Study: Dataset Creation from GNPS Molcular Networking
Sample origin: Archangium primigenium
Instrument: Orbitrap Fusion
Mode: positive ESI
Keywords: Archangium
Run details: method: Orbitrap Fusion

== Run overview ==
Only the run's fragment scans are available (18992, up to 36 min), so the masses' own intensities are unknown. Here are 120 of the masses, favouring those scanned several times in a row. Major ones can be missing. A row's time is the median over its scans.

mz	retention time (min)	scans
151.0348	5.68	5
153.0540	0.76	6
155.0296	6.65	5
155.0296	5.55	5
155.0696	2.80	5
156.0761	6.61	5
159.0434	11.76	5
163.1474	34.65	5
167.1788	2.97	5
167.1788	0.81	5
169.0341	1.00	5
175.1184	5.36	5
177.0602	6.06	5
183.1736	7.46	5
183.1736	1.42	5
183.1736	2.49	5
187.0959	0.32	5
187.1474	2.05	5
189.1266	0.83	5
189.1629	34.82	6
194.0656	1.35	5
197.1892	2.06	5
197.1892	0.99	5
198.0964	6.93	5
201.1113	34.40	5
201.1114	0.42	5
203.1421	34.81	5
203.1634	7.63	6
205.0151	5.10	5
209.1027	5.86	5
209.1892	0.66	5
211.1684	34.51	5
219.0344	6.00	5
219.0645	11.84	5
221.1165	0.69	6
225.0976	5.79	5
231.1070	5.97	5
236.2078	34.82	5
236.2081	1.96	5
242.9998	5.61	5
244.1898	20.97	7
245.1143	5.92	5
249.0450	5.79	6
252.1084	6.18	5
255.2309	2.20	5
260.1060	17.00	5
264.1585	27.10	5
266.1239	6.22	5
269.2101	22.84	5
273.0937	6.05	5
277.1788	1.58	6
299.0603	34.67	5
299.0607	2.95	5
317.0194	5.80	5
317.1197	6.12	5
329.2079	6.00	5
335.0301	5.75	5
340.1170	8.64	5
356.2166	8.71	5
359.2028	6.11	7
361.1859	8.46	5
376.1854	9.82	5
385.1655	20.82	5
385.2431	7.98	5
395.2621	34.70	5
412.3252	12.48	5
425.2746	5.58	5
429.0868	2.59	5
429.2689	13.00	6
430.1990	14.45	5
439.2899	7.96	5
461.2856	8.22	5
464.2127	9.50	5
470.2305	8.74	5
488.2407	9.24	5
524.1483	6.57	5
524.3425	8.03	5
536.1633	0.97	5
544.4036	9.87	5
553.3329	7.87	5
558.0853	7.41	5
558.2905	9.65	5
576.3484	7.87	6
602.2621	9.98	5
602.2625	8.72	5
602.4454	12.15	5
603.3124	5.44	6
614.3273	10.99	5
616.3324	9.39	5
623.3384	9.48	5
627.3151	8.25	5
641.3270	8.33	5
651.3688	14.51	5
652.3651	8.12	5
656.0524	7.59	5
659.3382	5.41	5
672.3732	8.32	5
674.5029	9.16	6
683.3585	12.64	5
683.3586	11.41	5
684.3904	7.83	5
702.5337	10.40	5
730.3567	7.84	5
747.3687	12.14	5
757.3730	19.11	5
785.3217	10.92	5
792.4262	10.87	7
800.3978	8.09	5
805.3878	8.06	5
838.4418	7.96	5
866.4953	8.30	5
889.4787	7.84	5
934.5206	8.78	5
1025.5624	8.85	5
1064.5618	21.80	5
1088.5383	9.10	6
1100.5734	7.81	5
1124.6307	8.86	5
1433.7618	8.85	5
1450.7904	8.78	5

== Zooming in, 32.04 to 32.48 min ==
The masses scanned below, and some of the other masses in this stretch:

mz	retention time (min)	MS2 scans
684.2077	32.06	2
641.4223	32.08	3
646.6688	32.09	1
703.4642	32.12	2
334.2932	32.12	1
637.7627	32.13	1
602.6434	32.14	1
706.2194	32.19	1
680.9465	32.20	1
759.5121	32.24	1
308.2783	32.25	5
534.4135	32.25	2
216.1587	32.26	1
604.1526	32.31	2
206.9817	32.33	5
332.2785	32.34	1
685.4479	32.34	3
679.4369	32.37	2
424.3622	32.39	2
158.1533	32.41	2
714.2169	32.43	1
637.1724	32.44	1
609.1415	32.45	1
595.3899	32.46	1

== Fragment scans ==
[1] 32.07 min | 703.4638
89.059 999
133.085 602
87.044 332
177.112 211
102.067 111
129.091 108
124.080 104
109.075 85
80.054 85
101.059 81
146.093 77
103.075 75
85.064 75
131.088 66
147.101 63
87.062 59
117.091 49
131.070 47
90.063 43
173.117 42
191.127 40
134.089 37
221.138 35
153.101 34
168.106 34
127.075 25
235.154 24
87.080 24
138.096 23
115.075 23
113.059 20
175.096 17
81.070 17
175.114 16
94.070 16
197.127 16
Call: Small ions: 147.101 C7H15O3+, 133.085 C6H13O3+, 129.091 C7H13O2+, 103.075 C5H11O2+, 101.059 C5H9O2+, 89.059 C4H9O2+, 87.044 C4H7O2+, 85.064 C5H9O+. Commonly read as 133.085 (polyethylene glycol unit), 89.059 (polyethylene glycol unit), though other structures fit.

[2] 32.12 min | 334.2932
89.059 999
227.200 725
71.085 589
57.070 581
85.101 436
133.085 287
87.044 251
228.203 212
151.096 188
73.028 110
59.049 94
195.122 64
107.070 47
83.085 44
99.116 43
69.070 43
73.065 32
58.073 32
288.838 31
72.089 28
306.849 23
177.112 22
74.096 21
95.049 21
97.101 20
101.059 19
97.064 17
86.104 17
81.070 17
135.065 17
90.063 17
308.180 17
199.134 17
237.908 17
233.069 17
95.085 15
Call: Tentative composition C18H40NO4+.
Peak assignments: m/z 57.070 C4H9+; m/z 59.049 C3H7O+; m/z 69.070 C5H9+; m/z 71.085 C5H11+; m/z 73.028 C3H5O2+; m/z 83.085 C6H11+; m/z 85.101 C6H13+; m/z 87.044 C4H7O2+; m/z 99.116 C7H15+; m/z 107.070 C4H11O3+; m/z 151.096 C6H15O4+ loss of C12H25N
Ranked candidates for C18H36O4 [M+NH4]+: 2-[2-(2-dodec-1-enoxyethoxy)ethoxy]ethanol, CCCCCCCCCCC=COCCOCCOCCO 25%; not listed 75%

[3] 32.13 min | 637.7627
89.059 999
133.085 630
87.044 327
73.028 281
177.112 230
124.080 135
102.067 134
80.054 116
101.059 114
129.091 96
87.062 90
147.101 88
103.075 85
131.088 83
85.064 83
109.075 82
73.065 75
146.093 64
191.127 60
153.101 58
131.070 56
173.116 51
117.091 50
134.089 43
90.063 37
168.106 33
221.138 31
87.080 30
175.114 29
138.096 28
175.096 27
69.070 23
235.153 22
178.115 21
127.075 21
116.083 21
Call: Small ions: 173.116 C9H17O3+, 147.101 C7H15O3+, 133.085 C6H13O3+, 131.070 C6H11O3+, 129.091 C7H13O2+, 103.075 C5H11O2+, 101.059 C5H9O2+, 89.059 C4H9O2+, 87.044 C4H7O2+, 85.064 C5H9O+, 73.065 C4H9O+, 73.028 C3H5O2+. Commonly read as 133.085 (polyethylene glycol unit), 89.059 (polyethylene glycol unit), though other structures fit.

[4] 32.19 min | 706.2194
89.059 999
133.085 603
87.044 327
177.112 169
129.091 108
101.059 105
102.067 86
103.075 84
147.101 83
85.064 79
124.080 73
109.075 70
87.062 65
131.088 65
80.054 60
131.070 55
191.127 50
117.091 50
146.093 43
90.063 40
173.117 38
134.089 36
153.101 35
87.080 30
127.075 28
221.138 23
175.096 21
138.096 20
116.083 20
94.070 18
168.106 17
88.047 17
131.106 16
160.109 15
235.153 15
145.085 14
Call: Small ions: 147.101 C7H15O3+, 133.085 C6H13O3+, 131.070 C6H11O3+, 129.091 C7H13O2+, 103.075 C5H11O2+, 101.059 C5H9O2+, 89.059 C4H9O2+, 87.044 C4H7O2+, 85.064 C5H9O+. Commonly read as 133.085 (polyethylene glycol unit), 89.059 (polyethylene glycol unit), though other structures fit. Tentative formulas, best first: C33H37N3NaO13+ 0.14.

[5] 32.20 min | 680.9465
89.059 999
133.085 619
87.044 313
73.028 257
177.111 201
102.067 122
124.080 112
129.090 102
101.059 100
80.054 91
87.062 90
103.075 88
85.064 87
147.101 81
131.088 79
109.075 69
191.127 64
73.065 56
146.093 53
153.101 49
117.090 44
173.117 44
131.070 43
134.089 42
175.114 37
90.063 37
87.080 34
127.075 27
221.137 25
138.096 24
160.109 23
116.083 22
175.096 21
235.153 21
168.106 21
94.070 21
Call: Small ions: 147.101 C7H15O3+, 133.085 C6H13O3+, 129.090 C7H13O2+, 103.075 C5H11O2+, 101.059 C5H9O2+, 89.059 C4H9O2+, 87.044 C4H7O2+, 85.064 C5H9O+, 73.065 C4H9O+, 73.028 C3H5O2+. Commonly read as 133.085 (polyethylene glycol unit), 89.059 (polyethylene glycol unit), though other structures fit.

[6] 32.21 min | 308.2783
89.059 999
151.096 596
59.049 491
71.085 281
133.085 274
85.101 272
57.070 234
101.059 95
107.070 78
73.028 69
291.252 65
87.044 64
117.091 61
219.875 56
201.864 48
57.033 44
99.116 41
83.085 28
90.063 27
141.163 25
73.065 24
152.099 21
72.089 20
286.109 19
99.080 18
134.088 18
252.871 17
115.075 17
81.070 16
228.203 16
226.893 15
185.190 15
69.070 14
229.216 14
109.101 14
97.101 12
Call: [M+NH4]+ of C16H34O4; a weak lead is 2-[2-(2-decoxyethoxy)ethoxy]ethanol, CCCCCCCCCCOCCOCCOCCO or something close to it. Class: Organooxygen compounds.
Peak assignments: m/z 57.033 C3H5O+; m/z 57.070 C4H9+; m/z 59.049 C3H7O+; m/z 71.085 C5H11+; m/z 73.028 C3H5O2+; m/z 85.101 C6H13+; m/z 87.044 C4H7O2+; m/z 99.116 C7H15+; m/z 101.059 C5H9O2+; m/z 107.070 C4H11O3+; m/z 117.091 C6H13O2+; m/z 151.096 C6H15O4+ loss of C10H23N; m/z 291.252 C16H35O4+ loss of NH3
Ranked candidates for C16H34O4 [M+NH4]+: 2-[2-(2-decoxyethoxy)ethoxy]ethanol, CCCCCCCCCCOCCOCCOCCO 14%; not listed 86%

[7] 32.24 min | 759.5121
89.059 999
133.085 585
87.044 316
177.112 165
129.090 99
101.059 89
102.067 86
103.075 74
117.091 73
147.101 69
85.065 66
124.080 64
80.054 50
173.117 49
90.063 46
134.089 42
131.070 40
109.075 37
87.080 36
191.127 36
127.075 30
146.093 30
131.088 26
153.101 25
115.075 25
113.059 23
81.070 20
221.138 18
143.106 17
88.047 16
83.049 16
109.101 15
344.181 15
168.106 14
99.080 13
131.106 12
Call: Small ions: 147.101 C7H15O3+, 133.085 C6H13O3+, 129.090 C7H13O2+, 117.091 C6H13O2+, 103.075 C5H11O2+, 101.059 C5H9O2+, 89.059 C4H9O2+, 87.044 C4H7O2+, 85.065 C5H9O+. Commonly read as 133.085 (polyethylene glycol unit), 89.059 (polyethylene glycol unit), though other structures fit. Tentative formulas, best first: C43H71N2O9+ 0.26; C41H76O10P+ 0.13.

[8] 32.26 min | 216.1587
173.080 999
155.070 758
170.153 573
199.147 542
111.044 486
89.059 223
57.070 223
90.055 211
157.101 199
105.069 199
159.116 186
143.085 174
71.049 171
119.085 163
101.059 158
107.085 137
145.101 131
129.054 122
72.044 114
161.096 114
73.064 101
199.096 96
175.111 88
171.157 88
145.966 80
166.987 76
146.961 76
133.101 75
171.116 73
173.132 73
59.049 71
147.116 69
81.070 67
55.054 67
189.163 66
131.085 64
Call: C11H22NO3+; most likely C11H21NO3 as [M+H]+. No structure assigned.
Peak assignments: m/z 55.054 C4H7+ loss of C7H15NO3; m/z 57.070 C4H9+ loss of C7H13NO3; m/z 59.049 C3H7O+ loss of C8H15NO2; m/z 71.049 C4H7O+ loss of C7H15NO2; m/z 72.044 C3H6NO+ loss of C8H16O2; m/z 73.064 C4H9O+ loss of C7H13NO2; m/z 81.070 C6H9+ loss of C5H13NO3; m/z 90.055 C3H8NO2+ loss of C8H14O; m/z 101.059 C5H9O2+ loss of C6H13NO; m/z 105.069 C8H9+; m/z 107.085 C8H11+; m/z 111.044 C6H7O2+; m/z 119.085 C9H11+; m/z 129.054 C6H9O3+ loss of C5H13N; m/z 131.085 C10H11+; m/z 133.101 C10H13+; m/z 145.101 C11H13+; m/z 170.153 C10H20NO+ loss of CH2O2

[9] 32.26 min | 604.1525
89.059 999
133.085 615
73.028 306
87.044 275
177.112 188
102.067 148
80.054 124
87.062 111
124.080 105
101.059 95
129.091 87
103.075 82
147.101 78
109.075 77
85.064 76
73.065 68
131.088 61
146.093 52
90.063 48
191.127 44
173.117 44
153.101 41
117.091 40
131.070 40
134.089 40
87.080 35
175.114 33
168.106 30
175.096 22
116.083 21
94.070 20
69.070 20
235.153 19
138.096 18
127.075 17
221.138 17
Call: Small ions: 147.101 C7H15O3+, 133.085 C6H13O3+, 129.091 C7H13O2+, 103.075 C5H11O2+, 101.059 C5H9O2+, 89.059 C4H9O2+, 87.044 C4H7O2+, 85.064 C5H9O+, 73.065 C4H9O+, 73.028 C3H5O2+. Commonly read as 133.085 (polyethylene glycol unit), 89.059 (polyethylene glycol unit), though other structures fit.

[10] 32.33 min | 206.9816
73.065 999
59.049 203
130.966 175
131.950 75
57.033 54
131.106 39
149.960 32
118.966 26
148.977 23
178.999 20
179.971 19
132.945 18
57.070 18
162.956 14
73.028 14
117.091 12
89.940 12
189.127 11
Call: Unknown.

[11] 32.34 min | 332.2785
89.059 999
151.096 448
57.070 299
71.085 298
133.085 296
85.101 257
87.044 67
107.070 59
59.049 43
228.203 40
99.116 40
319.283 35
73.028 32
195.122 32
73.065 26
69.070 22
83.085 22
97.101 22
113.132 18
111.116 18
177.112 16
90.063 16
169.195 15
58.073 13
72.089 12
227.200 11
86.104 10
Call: Ion formula C18H38NO4+; adduct and structure open. This ion alone may not settle the call.
Peak assignments: m/z 57.070 C4H9+; m/z 59.049 C3H7O+; m/z 71.085 C5H11+; m/z 85.101 C6H13+; m/z 87.044 C4H7O2+; m/z 107.070 C4H11O3+; m/z 151.096 C6H15O4+ loss of C12H23N

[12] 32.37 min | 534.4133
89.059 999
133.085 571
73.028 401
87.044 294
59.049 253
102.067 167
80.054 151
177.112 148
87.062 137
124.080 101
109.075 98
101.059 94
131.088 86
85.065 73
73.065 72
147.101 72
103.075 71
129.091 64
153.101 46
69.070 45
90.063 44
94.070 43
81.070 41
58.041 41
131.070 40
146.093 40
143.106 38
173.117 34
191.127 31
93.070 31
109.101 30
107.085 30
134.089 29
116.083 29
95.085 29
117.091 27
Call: Tentative composition C32H56NO5+.
Peak assignments: m/z 59.049 C3H7O+; m/z 69.070 C5H9+; m/z 73.028 C3H5O2+; m/z 73.065 C4H9O+; m/z 81.070 C6H9+; m/z 85.065 C5H9O+; m/z 87.044 C4H7O2+; m/z 101.059 C5H9O2+; m/z 103.075 C5H11O2+; m/z 129.091 C7H13O2+; m/z 131.070 C6H11O3+; m/z 147.101 C7H15O3+

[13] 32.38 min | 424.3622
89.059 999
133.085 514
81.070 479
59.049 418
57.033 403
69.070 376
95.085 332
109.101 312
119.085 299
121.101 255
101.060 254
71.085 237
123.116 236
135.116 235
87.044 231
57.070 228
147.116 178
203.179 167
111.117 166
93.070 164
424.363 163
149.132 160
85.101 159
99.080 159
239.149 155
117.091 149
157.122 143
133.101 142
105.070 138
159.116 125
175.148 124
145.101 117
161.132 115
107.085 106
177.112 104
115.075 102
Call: [M+NH4]+ of C22H46O6; probably Laureth-5, CCCCCCCCCCCCOCCOCCOCCOCCOCCO or a near isomer. A better scan would help confirm this.
Peak assignments: m/z 57.033 C3H5O+; m/z 57.070 C4H9+; m/z 59.049 C3H7O+; m/z 69.070 C5H9+; m/z 71.085 C5H11+; m/z 81.070 C6H9+; m/z 85.101 C6H13+; m/z 87.044 C4H7O2+; m/z 93.070 C7H9+; m/z 95.085 C7H11+; m/z 99.080 C6H11O+; m/z 101.060 C5H9O2+; m/z 105.070 C8H9+; m/z 107.085 C8H11+; m/z 109.101 C8H13+; m/z 111.117 C8H15+; m/z 115.075 C6H11O2+; m/z 117.091 C6H13O2+; m/z 119.085 C9H11+; m/z 121.101 C9H13+; m/z 123.116 C9H15+; m/z 133.101 C10H13+; m/z 135.116 C10H15+; m/z 145.101 C11H13+; m/z 147.116 C11H15+; m/z 149.132 C11H17+; m/z 157.122 C9H17O2+; m/z 159.116 C12H15+; m/z 161.132 C12H17+; m/z 175.148 C13H19+; m/z 203.179 C15H23+; m/z 239.149 C10H23O6+ loss of C12H27N; m/z 424.363 C22H50NO6+ (precursor)
Ranked candidates for C22H46O6 [M+NH4]+: Laureth-5, CCCCCCCCCCCCOCCOCCOCCOCCOCCO 38%; not listed 62%

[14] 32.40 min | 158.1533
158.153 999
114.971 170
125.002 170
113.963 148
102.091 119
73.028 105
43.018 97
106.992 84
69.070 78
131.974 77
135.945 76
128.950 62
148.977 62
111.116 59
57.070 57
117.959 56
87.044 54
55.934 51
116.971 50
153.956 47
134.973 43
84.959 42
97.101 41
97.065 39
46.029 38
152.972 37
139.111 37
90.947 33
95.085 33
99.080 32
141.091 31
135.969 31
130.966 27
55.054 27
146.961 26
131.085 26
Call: C9H20NO+; most likely C9H19NO as [M+H]+. No structure assigned.

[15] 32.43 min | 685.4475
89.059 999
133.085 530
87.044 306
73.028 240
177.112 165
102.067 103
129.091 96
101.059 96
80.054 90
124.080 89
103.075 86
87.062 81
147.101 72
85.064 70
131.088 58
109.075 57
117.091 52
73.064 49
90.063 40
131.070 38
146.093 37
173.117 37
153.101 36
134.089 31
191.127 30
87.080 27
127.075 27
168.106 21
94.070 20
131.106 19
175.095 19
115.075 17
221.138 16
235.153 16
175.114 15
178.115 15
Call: Small ions: 147.101 C7H15O3+, 133.085 C6H13O3+, 129.091 C7H13O2+, 117.091 C6H13O2+, 103.075 C5H11O2+, 101.059 C5H9O2+, 89.059 C4H9O2+, 87.044 C4H7O2+, 85.064 C5H9O+, 73.028 C3H5O2+. Commonly read as 133.085 (polyethylene glycol unit), 89.059 (polyethylene glycol unit), though other structures fit. Tentative formulas, best first: C35H66NaO11+ 0.13.

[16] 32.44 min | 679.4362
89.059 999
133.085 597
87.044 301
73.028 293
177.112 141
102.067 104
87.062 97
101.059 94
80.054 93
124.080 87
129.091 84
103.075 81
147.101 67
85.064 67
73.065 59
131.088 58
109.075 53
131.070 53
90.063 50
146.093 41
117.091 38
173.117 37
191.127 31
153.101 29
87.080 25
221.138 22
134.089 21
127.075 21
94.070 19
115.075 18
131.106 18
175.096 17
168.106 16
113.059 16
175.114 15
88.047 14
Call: Small ions: 147.101 C7H15O3+, 133.085 C6H13O3+, 131.070 C6H11O3+, 129.091 C7H13O2+, 103.075 C5H11O2+, 101.059 C5H9O2+, 89.059 C4H9O2+, 87.044 C4H7O2+, 85.064 C5H9O+, 73.065 C4H9O+, 73.028 C3H5O2+. Commonly read as 133.085 (polyethylene glycol unit), 89.059 (polyethylene glycol unit), though other structures fit. Tentative formulas, best first: C36H64NaO10+ 0.19.

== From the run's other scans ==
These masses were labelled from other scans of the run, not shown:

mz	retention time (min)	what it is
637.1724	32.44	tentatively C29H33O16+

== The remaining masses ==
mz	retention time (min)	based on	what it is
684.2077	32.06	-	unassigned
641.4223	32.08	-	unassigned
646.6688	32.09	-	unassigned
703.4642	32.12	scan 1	unassigned
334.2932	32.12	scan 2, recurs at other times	tentatively C18H40NO4+ (perhaps background, or a peak's tail)
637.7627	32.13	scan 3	unassigned
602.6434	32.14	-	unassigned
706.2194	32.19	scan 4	unassigned
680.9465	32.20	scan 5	unassigned
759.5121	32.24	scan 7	unassigned
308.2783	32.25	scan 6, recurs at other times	tentatively 2-[2-(2-decoxyethoxy)ethoxy]ethanol or an isomer, C16H34O4 [M+NH4]+, usually a lab contaminant (perhaps background, or a peak's tail)
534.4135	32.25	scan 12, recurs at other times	tentatively C32H56NO5+ (perhaps background, or a peak's tail)
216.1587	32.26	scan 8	probably C11H21NO3 [M+H]+
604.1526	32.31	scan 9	unassigned
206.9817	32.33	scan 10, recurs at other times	unassigned (perhaps background, or a peak's tail)
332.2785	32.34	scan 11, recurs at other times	probably C18H38NO4+ (perhaps background, or a peak's tail)
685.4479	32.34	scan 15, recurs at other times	unassigned (perhaps background, or a peak's tail)
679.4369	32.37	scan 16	unassigned
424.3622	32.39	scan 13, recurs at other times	likely Laureth-5 or an isomer, C22H46O6 [M+NH4]+, usually a lab contaminant (perhaps background, or a peak's tail)
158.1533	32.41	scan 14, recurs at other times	probably C9H19NO [M+H]+ (perhaps background, or a peak's tail)
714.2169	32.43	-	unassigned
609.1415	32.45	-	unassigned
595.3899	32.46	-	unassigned